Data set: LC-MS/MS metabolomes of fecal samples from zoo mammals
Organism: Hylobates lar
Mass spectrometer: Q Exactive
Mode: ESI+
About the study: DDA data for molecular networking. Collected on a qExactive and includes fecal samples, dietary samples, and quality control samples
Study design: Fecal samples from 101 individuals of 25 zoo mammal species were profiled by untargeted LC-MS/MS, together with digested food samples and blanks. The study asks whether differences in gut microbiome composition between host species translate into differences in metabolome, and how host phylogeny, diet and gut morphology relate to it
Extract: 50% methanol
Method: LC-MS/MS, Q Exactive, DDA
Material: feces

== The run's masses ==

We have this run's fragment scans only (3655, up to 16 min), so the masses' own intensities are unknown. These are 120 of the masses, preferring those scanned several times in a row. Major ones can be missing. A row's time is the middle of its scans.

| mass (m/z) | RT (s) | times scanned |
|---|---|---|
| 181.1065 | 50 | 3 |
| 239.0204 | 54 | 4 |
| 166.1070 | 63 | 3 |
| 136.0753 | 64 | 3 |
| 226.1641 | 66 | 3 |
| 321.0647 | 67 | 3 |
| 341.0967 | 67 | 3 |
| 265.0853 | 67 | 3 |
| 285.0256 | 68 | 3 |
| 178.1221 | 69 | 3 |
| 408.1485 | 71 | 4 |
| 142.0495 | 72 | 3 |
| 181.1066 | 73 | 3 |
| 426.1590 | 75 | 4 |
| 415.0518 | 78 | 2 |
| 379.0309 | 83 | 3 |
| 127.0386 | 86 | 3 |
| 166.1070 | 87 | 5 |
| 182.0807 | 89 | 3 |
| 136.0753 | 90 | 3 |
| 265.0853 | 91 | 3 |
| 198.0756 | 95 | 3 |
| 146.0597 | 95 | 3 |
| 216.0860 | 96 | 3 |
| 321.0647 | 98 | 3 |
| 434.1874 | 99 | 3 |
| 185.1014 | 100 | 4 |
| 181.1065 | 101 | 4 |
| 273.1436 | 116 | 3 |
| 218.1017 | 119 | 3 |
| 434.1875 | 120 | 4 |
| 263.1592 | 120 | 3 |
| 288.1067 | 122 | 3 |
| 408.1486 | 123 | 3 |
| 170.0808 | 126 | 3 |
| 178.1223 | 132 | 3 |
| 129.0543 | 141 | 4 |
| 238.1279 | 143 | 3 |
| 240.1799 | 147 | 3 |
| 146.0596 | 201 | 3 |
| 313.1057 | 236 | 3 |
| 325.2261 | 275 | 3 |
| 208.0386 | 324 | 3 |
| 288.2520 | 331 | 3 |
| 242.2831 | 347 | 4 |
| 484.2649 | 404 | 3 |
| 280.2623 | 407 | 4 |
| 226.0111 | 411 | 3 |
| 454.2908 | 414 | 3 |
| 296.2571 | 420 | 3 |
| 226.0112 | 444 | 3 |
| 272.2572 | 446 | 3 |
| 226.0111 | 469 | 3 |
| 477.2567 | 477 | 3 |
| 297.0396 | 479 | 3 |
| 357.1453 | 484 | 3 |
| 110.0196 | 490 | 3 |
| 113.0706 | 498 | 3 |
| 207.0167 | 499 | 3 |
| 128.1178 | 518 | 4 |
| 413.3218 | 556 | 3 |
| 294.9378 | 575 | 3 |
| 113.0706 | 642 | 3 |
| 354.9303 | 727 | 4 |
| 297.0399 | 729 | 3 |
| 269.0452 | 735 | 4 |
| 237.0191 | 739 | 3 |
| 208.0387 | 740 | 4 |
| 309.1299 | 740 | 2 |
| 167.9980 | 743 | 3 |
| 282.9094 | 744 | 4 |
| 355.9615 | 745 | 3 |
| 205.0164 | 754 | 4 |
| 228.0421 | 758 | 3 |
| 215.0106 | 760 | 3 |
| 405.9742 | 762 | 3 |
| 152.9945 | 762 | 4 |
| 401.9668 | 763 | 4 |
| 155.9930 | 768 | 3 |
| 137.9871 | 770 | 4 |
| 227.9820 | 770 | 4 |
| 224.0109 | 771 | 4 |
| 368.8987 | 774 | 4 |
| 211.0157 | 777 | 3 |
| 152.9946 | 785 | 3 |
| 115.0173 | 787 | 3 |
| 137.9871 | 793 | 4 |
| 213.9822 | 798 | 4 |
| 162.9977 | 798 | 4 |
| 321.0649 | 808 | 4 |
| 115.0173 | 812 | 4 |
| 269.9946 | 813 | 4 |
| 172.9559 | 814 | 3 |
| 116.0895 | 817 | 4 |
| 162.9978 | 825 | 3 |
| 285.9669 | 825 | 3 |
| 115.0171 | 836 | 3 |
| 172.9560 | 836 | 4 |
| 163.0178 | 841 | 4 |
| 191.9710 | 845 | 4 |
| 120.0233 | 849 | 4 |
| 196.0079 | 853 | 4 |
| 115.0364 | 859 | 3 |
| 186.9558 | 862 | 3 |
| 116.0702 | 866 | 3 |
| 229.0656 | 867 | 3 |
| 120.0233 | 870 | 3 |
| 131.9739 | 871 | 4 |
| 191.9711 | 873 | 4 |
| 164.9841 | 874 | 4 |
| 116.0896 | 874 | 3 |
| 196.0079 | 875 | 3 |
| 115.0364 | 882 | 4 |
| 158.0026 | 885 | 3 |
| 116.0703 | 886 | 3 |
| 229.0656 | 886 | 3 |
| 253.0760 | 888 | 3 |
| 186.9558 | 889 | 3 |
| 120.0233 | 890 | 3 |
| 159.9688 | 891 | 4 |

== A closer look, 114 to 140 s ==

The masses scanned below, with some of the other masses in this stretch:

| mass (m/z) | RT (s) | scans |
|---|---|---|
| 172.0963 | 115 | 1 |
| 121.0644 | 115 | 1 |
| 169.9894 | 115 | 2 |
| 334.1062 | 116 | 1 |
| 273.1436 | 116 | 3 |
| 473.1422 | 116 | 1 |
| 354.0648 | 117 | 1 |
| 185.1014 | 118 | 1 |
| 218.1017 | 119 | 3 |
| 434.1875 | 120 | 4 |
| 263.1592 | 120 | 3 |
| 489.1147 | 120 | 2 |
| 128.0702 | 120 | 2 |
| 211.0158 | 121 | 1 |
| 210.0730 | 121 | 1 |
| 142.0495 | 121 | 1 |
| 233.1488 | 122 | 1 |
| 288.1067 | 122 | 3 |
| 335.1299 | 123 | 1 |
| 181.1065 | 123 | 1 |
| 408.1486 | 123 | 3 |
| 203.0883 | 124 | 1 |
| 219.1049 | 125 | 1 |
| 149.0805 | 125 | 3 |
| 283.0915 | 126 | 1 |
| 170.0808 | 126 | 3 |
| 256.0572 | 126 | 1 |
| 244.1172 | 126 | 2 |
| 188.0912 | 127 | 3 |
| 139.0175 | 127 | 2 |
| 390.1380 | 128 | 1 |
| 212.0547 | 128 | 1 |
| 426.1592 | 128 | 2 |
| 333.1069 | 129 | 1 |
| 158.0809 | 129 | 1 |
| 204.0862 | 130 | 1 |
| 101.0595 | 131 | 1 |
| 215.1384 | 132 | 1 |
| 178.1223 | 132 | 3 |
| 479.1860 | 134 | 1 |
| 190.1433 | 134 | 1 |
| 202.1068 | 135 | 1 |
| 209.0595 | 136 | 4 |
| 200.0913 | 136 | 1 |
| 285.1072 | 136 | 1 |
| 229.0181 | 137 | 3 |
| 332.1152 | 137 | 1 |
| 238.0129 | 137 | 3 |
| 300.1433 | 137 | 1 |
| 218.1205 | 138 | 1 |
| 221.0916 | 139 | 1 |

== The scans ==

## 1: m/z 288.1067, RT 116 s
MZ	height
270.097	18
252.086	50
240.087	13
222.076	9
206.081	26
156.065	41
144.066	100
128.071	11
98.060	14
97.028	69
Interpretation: The ion is C12H18NO7+. Confidence 0.99.
Peak assignments:
97.028: C5H5O2+ (C7H13NO5 lost)
98.060: C5H8NO+ (C7H10O6 lost)
128.071: C6H10NO2+ (C6H8O5 lost)
144.066: C6H10NO3+ (C6H8O4 lost)
156.065: C7H10NO3+ (C5H8O4 lost)
206.081: C11H12NO3+
222.076: C11H12NO4+
240.087: C11H14NO5+ (CH4O2 lost)
252.086: C12H14NO5+ (2 H2O lost)
270.097: C12H16NO6+ (H2O lost)

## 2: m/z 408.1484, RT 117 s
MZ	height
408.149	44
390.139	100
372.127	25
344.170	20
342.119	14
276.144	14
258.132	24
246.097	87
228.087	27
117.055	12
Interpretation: The ion is C16H26NO11+. Confidence 0.99.
Peak assignments:
117.055: C5H9O3+
228.087: C10H14NO5+ (C6H12O6 lost)
246.097: C10H16NO6+ (C6H10O5 lost)
276.144: C12H22NO6+ (C4H4O5 lost)
342.119: C15H20NO8+
390.139: C16H24NO10+ (H2O lost)
408.149: C16H26NO11+ precursor

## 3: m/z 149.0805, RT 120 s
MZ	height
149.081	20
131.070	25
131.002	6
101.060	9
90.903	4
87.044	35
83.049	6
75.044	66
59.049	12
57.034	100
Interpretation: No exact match. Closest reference: Ethylene glycol diglycidyl ether, C(COCC1CO1)OCC1CO1 ([M+H]+ 175.0965), shifted by -26.0157 (-C2H2). Formula C6H12O4, [M+H]+. The link is tentative.
Peak assignments:
57.034: C3H5O+ (C3H8O3 lost)
59.049: C3H7O+ (C3H6O3 lost)
75.044: C3H7O2+ (C3H6O2 lost)
83.049: C5H7O+
87.044: C4H7O2+ (C2H6O2 lost)
101.060: C5H9O2+ (CH4O2 lost)
131.070: C6H11O3+ (H2O lost)
149.081: C6H13O4+ precursor

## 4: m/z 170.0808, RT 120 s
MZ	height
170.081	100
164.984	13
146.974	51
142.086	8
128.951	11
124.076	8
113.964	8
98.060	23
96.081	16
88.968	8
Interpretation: The ion is C8H12NO3+. This ion alone may not settle the call.

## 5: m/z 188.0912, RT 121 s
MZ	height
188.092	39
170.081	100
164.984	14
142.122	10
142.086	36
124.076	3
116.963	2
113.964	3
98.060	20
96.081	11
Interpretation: The ion is C8H14NO4+. Confidence 0.99.
Peak assignments:
96.081: C6H10N+ (C2H4O4 lost)
98.060: C5H8NO+ (C3H6O3 lost)
142.086: C7H12NO2+ (CH2O2 lost)
170.081: C8H12NO3+ (H2O lost)
188.092: C8H14NO4+ precursor

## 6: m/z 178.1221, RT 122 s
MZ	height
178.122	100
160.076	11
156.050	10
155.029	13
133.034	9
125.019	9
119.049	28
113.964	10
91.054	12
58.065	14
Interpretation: Best ion formula, uncertain: C11H16NO+.

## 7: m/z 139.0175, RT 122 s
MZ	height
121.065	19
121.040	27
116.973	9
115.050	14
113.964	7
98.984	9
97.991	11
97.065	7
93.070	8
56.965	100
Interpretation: Likely calcium adduct ion: CaC4H7N2O+. Confidence 0.92.

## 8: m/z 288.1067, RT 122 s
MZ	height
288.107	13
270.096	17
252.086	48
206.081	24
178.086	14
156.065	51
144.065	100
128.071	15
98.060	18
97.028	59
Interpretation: The ion is C12H18NO7+. Confidence 0.99.
Peak assignments:
97.028: C5H5O2+ (C7H13NO5 lost)
98.060: C5H8NO+ (C7H10O6 lost)
128.071: C6H10NO2+ (C6H8O5 lost)
144.065: C6H10NO3+ (C6H8O4 lost)
156.065: C7H10NO3+ (C5H8O4 lost)
178.086: C10H12NO2+ (C2H6O5 lost)
206.081: C11H12NO3+
252.086: C12H14NO5+ (2 H2O lost)
270.096: C12H16NO6+ (H2O lost)
288.107: C12H18NO7+ precursor

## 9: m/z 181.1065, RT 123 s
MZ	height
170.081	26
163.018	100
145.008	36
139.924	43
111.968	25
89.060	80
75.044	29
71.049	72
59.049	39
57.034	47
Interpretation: Best ion formula, uncertain: C7H17O5+. This scan alone may not settle the call. Some main peaks are unassigned, so the spectrum may be mixed.

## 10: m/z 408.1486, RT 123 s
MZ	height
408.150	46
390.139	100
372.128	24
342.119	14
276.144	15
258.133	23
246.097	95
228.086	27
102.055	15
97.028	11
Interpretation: The ion is C16H26NO11+. Confidence 0.99.
Peak assignments:
97.028: C5H5O2+
102.055: C4H8NO2+
228.086: C10H14NO5+ (C6H12O6 lost)
246.097: C10H16NO6+ (C6H10O5 lost)
258.133: C12H20NO5+ (C4H6O6 lost)
276.144: C12H22NO6+ (C4H4O5 lost)
342.119: C15H20NO8+
372.128: C16H22NO9+ (2 H2O lost)
390.139: C16H24NO10+ (H2O lost)
408.150: C16H26NO11+ precursor

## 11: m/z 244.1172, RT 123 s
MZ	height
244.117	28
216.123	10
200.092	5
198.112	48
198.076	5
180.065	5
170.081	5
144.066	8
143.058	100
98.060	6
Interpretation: Best ion formula, uncertain: C11H18NO5+. Confidence 0.85.
Peak assignments:
98.060: C5H8NO+ (C6H10O4 lost)
144.066: C6H10NO3+ (C5H8O2 lost)
170.081: C8H12NO3+ (C3H6O2 lost)
180.065: C9H10NO3+
198.076: C9H12NO4+ (C2H6O lost)
198.112: C10H16NO3+ (CH2O2 lost)
200.092: C9H14NO4+ (C2H4O lost)
216.123: C10H18NO4+ (CO lost)
244.117: C11H18NO5+ precursor

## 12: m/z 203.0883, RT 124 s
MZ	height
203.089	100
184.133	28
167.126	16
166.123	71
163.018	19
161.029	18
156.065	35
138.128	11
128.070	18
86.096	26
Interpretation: By mass alone: 156.065 C7H10NO3+, 128.070 C6H10NO2+. No confident formula. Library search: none.

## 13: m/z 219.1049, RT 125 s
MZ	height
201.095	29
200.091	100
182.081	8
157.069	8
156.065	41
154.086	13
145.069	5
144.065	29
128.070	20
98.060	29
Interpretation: C9H16NO5+; most likely C9H15NO5 as [M+H]+. No structure assigned. The selected precursor is its M+1 isotope peak. Confidence 0.82.

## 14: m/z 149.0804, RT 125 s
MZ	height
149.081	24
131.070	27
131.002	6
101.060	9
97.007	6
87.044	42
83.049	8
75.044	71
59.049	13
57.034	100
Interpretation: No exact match. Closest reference: Ethylene glycol diglycidyl ether, C(COCC1CO1)OCC1CO1 ([M+H]+ 175.0965), shifted by -26.0157 (-C2H2). Likely C6H12O4, observed as [M+H]+. The scaffold is a hypothesis.
Peak assignments:
57.034: C3H5O+ (C3H8O3 lost)
59.049: C3H7O+ (C3H6O3 lost)
75.044: C3H7O2+ (C3H6O2 lost)
83.049: C5H7O+
87.044: C4H7O2+ (C2H6O2 lost)
101.060: C5H9O2+ (CH4O2 lost)
131.070: C6H11O3+ (H2O lost)
149.081: C6H13O4+ precursor

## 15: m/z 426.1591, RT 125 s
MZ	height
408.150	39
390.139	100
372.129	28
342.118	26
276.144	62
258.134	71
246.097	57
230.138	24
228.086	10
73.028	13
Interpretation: C16H28NO12+; most likely C16H27NO12 as [M+H]+. No structure assigned. Confidence 0.92.
Peak assignments:
73.028: C3H5O2+
228.086: C10H14NO5+ (C6H14O7 lost)
230.138: C11H20NO4+ (C5H8O8 lost)
246.097: C10H16NO6+ (C6H12O6 lost)
258.134: C12H20NO5+ (C4H8O7 lost)
276.144: C12H22NO6+ (C4H6O6 lost)
342.118: C15H20NO8+
372.129: C16H22NO9+ (3 H2O lost)
390.139: C16H24NO10+ (2 H2O lost)
408.150: C16H26NO11+ (H2O lost)

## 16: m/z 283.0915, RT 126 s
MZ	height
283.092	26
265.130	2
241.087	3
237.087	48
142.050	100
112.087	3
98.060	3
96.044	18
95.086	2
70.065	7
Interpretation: Best formula C12H14N2O6 as [M+H]+; not identified further.
Peak assignments:
70.065: C4H8N+
96.044: C5H6NO+ (C7H9NO5 lost)
142.050: C6H8NO3+ (C6H7NO3 lost)
237.087: C11H13N2O4+ (CH2O2 lost)
283.092: C12H15N2O6+ precursor

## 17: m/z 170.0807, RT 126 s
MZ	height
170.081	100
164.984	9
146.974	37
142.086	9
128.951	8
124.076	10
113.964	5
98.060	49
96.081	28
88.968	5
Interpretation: The ion is C8H12NO3+. This ion alone may not settle the call. Confidence 0.97.
Peak assignments:
96.081: C6H10N+ (C2H2O3 lost)
98.060: C5H8NO+ (C3H4O2 lost)
124.076: C7H10NO+ (CH2O2 lost)
142.086: C7H12NO2+ (CO lost)
170.081: C8H12NO3+ precursor

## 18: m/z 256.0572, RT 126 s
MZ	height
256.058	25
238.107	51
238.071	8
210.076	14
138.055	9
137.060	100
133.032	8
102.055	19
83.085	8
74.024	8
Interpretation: C9H15KNO5+; most likely C9H15NO5 as [M+K]+. No structure assigned. This ion alone may not settle the call. Confidence 0.78.
Peak assignments:
74.024: C2H4NO2+ (C7H11KO3 lost)
83.085: C6H11+ (C3H4KNO5 lost)
102.055: C4H8NO2+ (C5H7KO3 lost)
137.060: C8H9O2+
138.055: C7H8NO2+
256.058: C9H15KNO5+ precursor

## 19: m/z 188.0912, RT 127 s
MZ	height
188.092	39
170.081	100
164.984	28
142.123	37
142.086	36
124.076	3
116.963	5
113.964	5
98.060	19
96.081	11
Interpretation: The ion is C8H14NO4+. Confidence 0.99.
Peak assignments:
96.081: C6H10N+ (C2H4O4 lost)
98.060: C5H8NO+ (C3H6O3 lost)
142.086: C7H12NO2+ (CH2O2 lost)
170.081: C8H12NO3+ (H2O lost)
188.092: C8H14NO4+ precursor

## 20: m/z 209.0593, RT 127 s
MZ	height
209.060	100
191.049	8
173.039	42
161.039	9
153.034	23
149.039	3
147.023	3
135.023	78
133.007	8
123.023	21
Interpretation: Level 4: C14H9O2+.

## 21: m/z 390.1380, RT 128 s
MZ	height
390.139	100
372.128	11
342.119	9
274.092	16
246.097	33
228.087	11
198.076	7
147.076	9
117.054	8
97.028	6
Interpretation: Comes out with scan 15, and together they fit one molecule, C16H27NO12, as [M+H]+ there and [M+H-2H2O]+ here. That would make the ion C16H24NO10+.
Peak assignments:
97.028: C5H5O2+
117.054: C5H9O3+
198.076: C9H12NO4+ (C7H12O6 lost)
228.087: C10H14NO5+ (C6H10O5 lost)
246.097: C10H16NO6+ (C6H8O4 lost)
274.092: C11H16NO7+ (C5H8O3 lost)
342.119: C15H20NO8+ (CH4O2 lost)
372.128: C16H22NO9+ (H2O lost)
390.139: C16H24NO10+ precursor

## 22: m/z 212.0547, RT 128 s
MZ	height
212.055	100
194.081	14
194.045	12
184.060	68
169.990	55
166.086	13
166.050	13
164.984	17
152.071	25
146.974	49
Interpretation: Best ion formula, uncertain: C9H10NO5+. This spectrum alone may not be enough to confirm it.

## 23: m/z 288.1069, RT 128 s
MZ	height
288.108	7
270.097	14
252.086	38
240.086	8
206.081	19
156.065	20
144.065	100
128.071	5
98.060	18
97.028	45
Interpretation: The ion is C12H18NO7+. Confidence 0.99.
Peak assignments:
97.028: C5H5O2+ (C7H13NO5 lost)
98.060: C5H8NO+ (C7H10O6 lost)
128.071: C6H10NO2+ (C6H8O5 lost)
144.065: C6H10NO3+ (C6H8O4 lost)
156.065: C7H10NO3+ (C5H8O4 lost)
206.081: C11H12NO3+
240.086: C11H14NO5+ (CH4O2 lost)
252.086: C12H14NO5+ (2 H2O lost)
270.097: C12H16NO6+ (H2O lost)
288.108: C12H18NO7+ precursor

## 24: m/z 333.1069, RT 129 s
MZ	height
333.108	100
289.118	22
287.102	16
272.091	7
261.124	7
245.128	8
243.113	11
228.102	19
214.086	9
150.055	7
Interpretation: Best ion formula, uncertain: C16H17N2O6+. Confidence 0.53.
Peak assignments:
150.055: C8H8NO2+ (C8H9NO4 lost)
214.086: C13H12NO2+ (C3H5NO4 lost)
228.102: C14H14NO2+ (C2H3NO4 lost)
243.113: C14H15N2O2+ (C2H2O4 lost)
245.128: C14H17N2O2+ (C2O4 lost)
272.091: C15H14NO4+ (CH3NO2 lost)
287.102: C15H15N2O4+ (CH2O2 lost)
289.118: C15H17N2O4+ (CO2 lost)
333.108: C16H17N2O6+ precursor

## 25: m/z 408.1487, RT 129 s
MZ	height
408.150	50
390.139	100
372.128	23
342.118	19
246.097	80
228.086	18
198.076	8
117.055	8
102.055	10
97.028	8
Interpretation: The ion is C16H26NO11+. Confidence 0.99.
Peak assignments:
97.028: C5H5O2+
102.055: C4H8NO2+
117.055: C5H9O3+
198.076: C9H12NO4+
228.086: C10H14NO5+ (C6H12O6 lost)
246.097: C10H16NO6+ (C6H10O5 lost)
342.118: C15H20NO8+
372.128: C16H22NO9+ (2 H2O lost)
390.139: C16H24NO10+ (H2O lost)
408.150: C16H26NO11+ precursor

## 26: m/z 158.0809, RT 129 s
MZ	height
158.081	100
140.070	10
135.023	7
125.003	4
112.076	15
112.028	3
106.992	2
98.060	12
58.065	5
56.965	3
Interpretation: C7H12NO3+; most likely C7H11NO3 as [M+H]+. No structure assigned. Confidence 0.88.
Peak assignments:
58.065: C3H8N+ (C4H4O3 lost)
98.060: C5H8NO+ (C2H4O2 lost)
112.076: C6H10NO+ (CH2O2 lost)
140.070: C7H10NO2+ (H2O lost)
158.081: C7H12NO3+ precursor

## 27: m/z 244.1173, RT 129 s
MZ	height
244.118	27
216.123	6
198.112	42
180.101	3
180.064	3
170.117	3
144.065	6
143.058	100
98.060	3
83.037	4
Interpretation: Best ion formula, uncertain: C11H18NO5+. Confidence 0.85.
Peak assignments:
144.065: C6H10NO3+ (C5H8O2 lost)
198.112: C10H16NO3+ (CH2O2 lost)
216.123: C10H18NO4+ (CO lost)
244.118: C11H18NO5+ precursor

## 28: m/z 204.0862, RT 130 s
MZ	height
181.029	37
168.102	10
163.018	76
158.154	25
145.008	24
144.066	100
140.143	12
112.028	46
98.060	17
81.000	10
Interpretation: C8H14NO5+; most likely C8H13NO5 as [M+H]+. No structure assigned. Some main peaks are unassigned, so the spectrum may be mixed.

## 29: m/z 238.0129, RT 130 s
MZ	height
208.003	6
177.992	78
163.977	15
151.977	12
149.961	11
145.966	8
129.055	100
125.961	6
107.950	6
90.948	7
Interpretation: Reads as inorganic or metal-containing ion. Confidence 0.80.

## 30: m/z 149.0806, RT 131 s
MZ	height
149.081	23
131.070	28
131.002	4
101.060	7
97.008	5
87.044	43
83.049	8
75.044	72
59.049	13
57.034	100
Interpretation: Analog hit: Ethylene glycol diglycidyl ether | C(COCC1CO1)OCC1CO1 | [M+H]+ | delta -26.0157 | -C2H2. So [M+H]+ of C6H12O4. The formula is firmer than the structure.
Peak assignments:
57.034: C3H5O+ (C3H8O3 lost)
59.049: C3H7O+ (C3H6O3 lost)
75.044: C3H7O2+ (C3H6O2 lost)
83.049: C5H7O+
87.044: C4H7O2+ (C2H6O2 lost)
101.060: C5H9O2+ (CH4O2 lost)
131.070: C6H11O3+ (H2O lost)
149.081: C6H13O4+ precursor

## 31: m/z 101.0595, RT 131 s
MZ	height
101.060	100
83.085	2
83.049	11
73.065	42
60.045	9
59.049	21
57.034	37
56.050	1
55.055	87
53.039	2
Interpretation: The ion is C5H9O2+. Possibly formed in the source. Confidence 0.99.
Peak assignments:
55.055: C4H7+ (CH2O2 lost)
57.034: C3H5O+ (C2H4O lost)
59.049: C3H7O+ (C2H2O lost)
73.065: C4H9O+ (CO lost)
83.049: C5H7O+ (H2O lost)
101.060: C5H9O2+ precursor

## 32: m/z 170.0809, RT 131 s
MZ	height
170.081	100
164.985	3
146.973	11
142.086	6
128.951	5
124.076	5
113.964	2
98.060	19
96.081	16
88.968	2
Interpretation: The ion is C8H12NO3+. This ion alone may not settle the call. Confidence 0.95.
Peak assignments:
96.081: C6H10N+ (C2H2O3 lost)
98.060: C5H8NO+ (C3H4O2 lost)
124.076: C7H10NO+ (CH2O2 lost)
142.086: C7H12NO2+ (CO lost)
170.081: C8H12NO3+ precursor

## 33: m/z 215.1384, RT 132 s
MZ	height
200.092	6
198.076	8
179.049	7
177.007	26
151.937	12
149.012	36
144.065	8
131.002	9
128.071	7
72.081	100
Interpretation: C10H19N2O3+; most likely C10H18N2O3 as [M+H]+. No structure assigned. Confidence 0.80.
Peak assignments:
72.081: C4H10N+ (C6H9NO3 lost)
128.071: C6H10NO2+ (C4H9NO lost)
144.065: C6H10NO3+ (C4H9N lost)

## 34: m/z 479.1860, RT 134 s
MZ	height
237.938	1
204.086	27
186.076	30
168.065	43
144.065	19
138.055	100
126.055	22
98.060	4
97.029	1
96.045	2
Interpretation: Likely (NAG)(NAM)-None, CC(=O)NC1C(OC2C(CO)OC(O)C(NC(C)=O)C2OC(C)C(=O)O)OC(CO)C(O)C1O or a close isomer (C19H32N2O13, [M+H-H2O]+). Confidence 0.82. Class: Organooxygen compounds.
Chance of each structure:
(NAG)(NAM)-None, CC(=O)NC1C(OC2C(CO)OC(O)C(NC(C)=O)C2OC(C)C(=O)O)OC(CO)C(O)C1O as [M+H-H2O]+: 0.48
(NAG)(anNAM)-None, CC(=O)NC1C(OC2C3COC(O3)C(NC(C)=O)C2OC(C)C(=O)O)OC(CO)C(O)C1O as [M+H]+: 0.07
beta-MurNAc-(1->4)-GlcpNAc, CC(=O)NC1C(O)OC(CO)C(OC2OC(CO)C(O)C(OC(C)C(=O)O)C2NC(C)=O)C1O as [M+H-H2O]+: 0.07
CC(=O)NC1C(OC(=O)C(C)OC2C(O)C(CO)OC(O)C2NC(C)=O)OC(CO)C(O)C1O as [M+H-H2O]+: 0.03
none of these: 0.35
Peak assignments:
126.055: C6H8NO2+
138.055: C7H8NO2+
144.065: C6H10NO3+
168.065: C8H10NO3+
186.076: C8H12NO4+
204.086: C8H14NO5+

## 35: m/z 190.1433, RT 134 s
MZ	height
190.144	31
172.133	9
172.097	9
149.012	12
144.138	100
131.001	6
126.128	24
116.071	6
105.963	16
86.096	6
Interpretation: C9H20NO3+; most likely C9H19NO3 as [M+H]+. No structure assigned. Confidence 0.95. Class: Carboxylic acids and derivatives.
Chance of each structure for C9H19NO3 [M+H]+:
2-(2-hydroxypropylamino)-3-methylpentanoic acid, CCC(C)C(NCC(C)O)C(=O)O: 0.18
2-(2-hydroxypropylamino)hexanoic acid, CCCCC(NCC(C)O)C(=O)O: 0.13
2-(2-hydroxypropylamino)-4-methylpentanoic acid, CC(C)CC(NCC(C)O)C(=O)O: 0.04
none of these: 0.65
Peak assignments:
86.096: C5H12N+ (C4H8O3 lost)
116.071: C5H10NO2+ (C4H10O lost)
126.128: C8H16N+ (CH2O2 + H2O lost)
144.138: C8H18NO+ (CH2O2 lost)
172.133: C9H18NO2+ (H2O lost)
190.144: C9H20NO3+ precursor

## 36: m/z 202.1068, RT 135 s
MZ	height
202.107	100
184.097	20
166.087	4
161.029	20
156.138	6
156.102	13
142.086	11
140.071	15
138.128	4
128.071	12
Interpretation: Best ion formula, uncertain: C9H16NO4+. Confidence 0.76.
Peak assignments:
128.071: C6H10NO2+ (C3H6O2 lost)
140.071: C7H10NO2+ (C2H6O2 lost)
142.086: C7H12NO2+ (C2H4O2 lost)
156.102: C8H14NO2+ (CH2O2 lost)
166.087: C9H12NO2+ (2 H2O lost)
184.097: C9H14NO3+ (H2O lost)
202.107: C9H16NO4+ precursor

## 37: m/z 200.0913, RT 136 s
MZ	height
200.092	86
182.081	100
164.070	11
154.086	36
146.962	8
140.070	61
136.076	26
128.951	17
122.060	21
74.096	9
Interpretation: The ion is C9H14NO4+. Confidence 0.96.
Peak assignments:
122.060: C7H8NO+ (C2H6O3 lost)
136.076: C8H10NO+ (CH2O2 + H2O lost)
140.070: C7H10NO2+ (C2H4O2 lost)
154.086: C8H12NO2+ (CH2O2 lost)
164.070: C9H10NO2+ (2 H2O lost)
182.081: C9H12NO3+ (H2O lost)
200.092: C9H14NO4+ precursor

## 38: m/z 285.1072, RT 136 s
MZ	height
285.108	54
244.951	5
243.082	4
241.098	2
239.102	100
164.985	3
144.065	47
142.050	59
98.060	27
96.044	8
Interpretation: C12H17N2O6+; most likely C12H16N2O6 as [M+H]+. No structure assigned. Confidence 0.91. Class: Carboxylic acids and derivatives.
Chance of each structure for C12H16N2O6 [M+H]+:
O=C1CCC(C(=O)O)N(N2CC(=O)CCC2C(=O)O)C1 (in silico): 0.07
O=C(O)C1CCCN1C(=O)C(=O)N1CCCC1C(=O)O: 0.03
none of these: 0.90
Peak assignments:
96.044: C5H6NO+ (C7H11NO5 lost)
98.060: C5H8NO+ (C7H9NO5 lost)
142.050: C6H8NO3+ (C6H9NO3 lost)
144.065: C6H10NO3+ (C6H7NO3 lost)
239.102: C11H15N2O4+ (CH2O2 lost)
285.108: C12H17N2O6+ precursor

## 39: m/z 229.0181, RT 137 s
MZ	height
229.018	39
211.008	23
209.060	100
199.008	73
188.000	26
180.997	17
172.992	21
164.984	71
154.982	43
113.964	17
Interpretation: Likely iron adduct ion: FeC5H17O4S+. This scan alone may not settle the call. Confidence 0.87.

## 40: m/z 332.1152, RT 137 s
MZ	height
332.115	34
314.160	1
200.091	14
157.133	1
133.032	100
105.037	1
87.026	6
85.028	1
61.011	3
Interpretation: Best ion formula, uncertain: C14H22NO6S+. This ion alone may not settle the call. Confidence 0.61.
Peak assignments:
87.026: C4H7S+
133.032: C5H9O2S+ (C9H13NO4 lost)
200.091: C9H14NO4+ (C5H8O2S lost)
332.115: C14H22NO6S+ precursor

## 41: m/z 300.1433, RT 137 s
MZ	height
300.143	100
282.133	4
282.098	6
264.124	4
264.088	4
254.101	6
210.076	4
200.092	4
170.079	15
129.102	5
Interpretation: Mass differences fit H2O to 282.133, 2 H2O to 264.124. By mass alone: 129.102 C6H13N2O+. No confident formula. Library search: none.

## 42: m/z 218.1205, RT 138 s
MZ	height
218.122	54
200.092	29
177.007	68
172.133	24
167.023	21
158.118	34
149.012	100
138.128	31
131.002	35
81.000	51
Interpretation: Best ion formula, uncertain: C10H20NO2S+. Some main peaks are unassigned, so the spectrum may be mixed.

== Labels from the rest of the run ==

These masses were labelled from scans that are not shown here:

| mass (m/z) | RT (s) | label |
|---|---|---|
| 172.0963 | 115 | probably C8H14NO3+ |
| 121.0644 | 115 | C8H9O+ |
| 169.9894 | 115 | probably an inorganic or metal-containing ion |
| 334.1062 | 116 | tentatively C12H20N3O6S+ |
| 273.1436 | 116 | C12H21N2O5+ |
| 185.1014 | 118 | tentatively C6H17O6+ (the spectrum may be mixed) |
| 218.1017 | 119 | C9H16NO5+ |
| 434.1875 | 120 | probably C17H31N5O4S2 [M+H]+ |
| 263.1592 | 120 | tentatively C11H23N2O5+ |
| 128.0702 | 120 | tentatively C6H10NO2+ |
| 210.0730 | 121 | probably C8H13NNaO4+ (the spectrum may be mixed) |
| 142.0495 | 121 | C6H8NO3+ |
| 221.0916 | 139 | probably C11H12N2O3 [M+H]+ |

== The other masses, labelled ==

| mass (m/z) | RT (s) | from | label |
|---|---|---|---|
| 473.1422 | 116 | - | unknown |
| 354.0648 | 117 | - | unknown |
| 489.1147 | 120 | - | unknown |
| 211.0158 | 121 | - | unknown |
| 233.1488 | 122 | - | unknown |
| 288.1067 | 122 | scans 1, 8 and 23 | C12H18NO7+ |
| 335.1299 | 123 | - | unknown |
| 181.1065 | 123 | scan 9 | tentatively C7H17O5+ (the spectrum may be mixed) |
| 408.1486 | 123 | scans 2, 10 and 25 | C16H26NO11+ |
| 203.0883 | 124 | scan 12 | unknown |
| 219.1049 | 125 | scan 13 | perhaps an isotope peak of C9H16NO5+ |
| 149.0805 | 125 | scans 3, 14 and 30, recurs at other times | probably C6H12O4 [M+H]+ (perhaps background, or a peak's tail) |
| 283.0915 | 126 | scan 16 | probably C12H14N2O6 [M+H]+ |
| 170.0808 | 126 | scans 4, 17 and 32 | probably C8H12NO3+ |
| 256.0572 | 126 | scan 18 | probably C9H15NO5 [M+K]+ |
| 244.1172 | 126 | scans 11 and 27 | tentatively C11H18NO5+ |
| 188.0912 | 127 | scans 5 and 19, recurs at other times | C8H14NO4+ (perhaps background, or a peak's tail) |
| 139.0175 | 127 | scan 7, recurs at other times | probably a calcium adduct ion (perhaps background, or a peak's tail) |
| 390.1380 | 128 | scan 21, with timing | probably [M+H-2H2O]+ of the molecule that gives 426.1592 (C16H27NO12) |
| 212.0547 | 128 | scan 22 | tentatively C9H10NO5+ |
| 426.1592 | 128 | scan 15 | probably C16H27NO12 [M+H]+ |
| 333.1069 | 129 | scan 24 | tentatively C16H17N2O6+ |
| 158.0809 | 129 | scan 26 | probably C7H11NO3 [M+H]+ |
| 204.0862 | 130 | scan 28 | probably C8H13NO5 [M+H]+ (the spectrum may be mixed) |
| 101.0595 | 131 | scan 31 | C5H9O2+ |
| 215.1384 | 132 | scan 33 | probably C10H18N2O3 [M+H]+ |
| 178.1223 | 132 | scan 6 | tentatively C11H16NO+ |
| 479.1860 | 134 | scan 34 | likely (NAG)(NAM)-None or an isomer, C19H32N2O13 [M+H-H2O]+ |
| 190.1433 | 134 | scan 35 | probably C9H19NO3 [M+H]+ |
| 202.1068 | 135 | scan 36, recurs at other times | tentatively C9H16NO4+ (perhaps background, or a peak's tail) |
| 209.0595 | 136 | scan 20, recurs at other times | C14H9O2+ (perhaps background, or a peak's tail) |
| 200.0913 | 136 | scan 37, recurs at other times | C9H14NO4+ (perhaps background, or a peak's tail) |
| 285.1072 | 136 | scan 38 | probably C12H16N2O6 [M+H]+ |
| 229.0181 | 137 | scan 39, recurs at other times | probably an iron adduct ion (perhaps background, or a peak's tail) |
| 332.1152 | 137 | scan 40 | tentatively C14H22NO6S+ |
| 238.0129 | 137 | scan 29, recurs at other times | probably an inorganic or metal-containing ion (perhaps background, or a peak's tail) |
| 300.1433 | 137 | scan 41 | unknown |
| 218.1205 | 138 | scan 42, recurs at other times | tentatively C10H20NO2S+ (the spectrum may be mixed) (perhaps background, or a peak's tail) |

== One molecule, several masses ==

- At 128 s, 2 masses probably come from one molecule, C16H27NO12: 426.1592 [M+H]+ and 390.1380 [M+H-2H2O]+.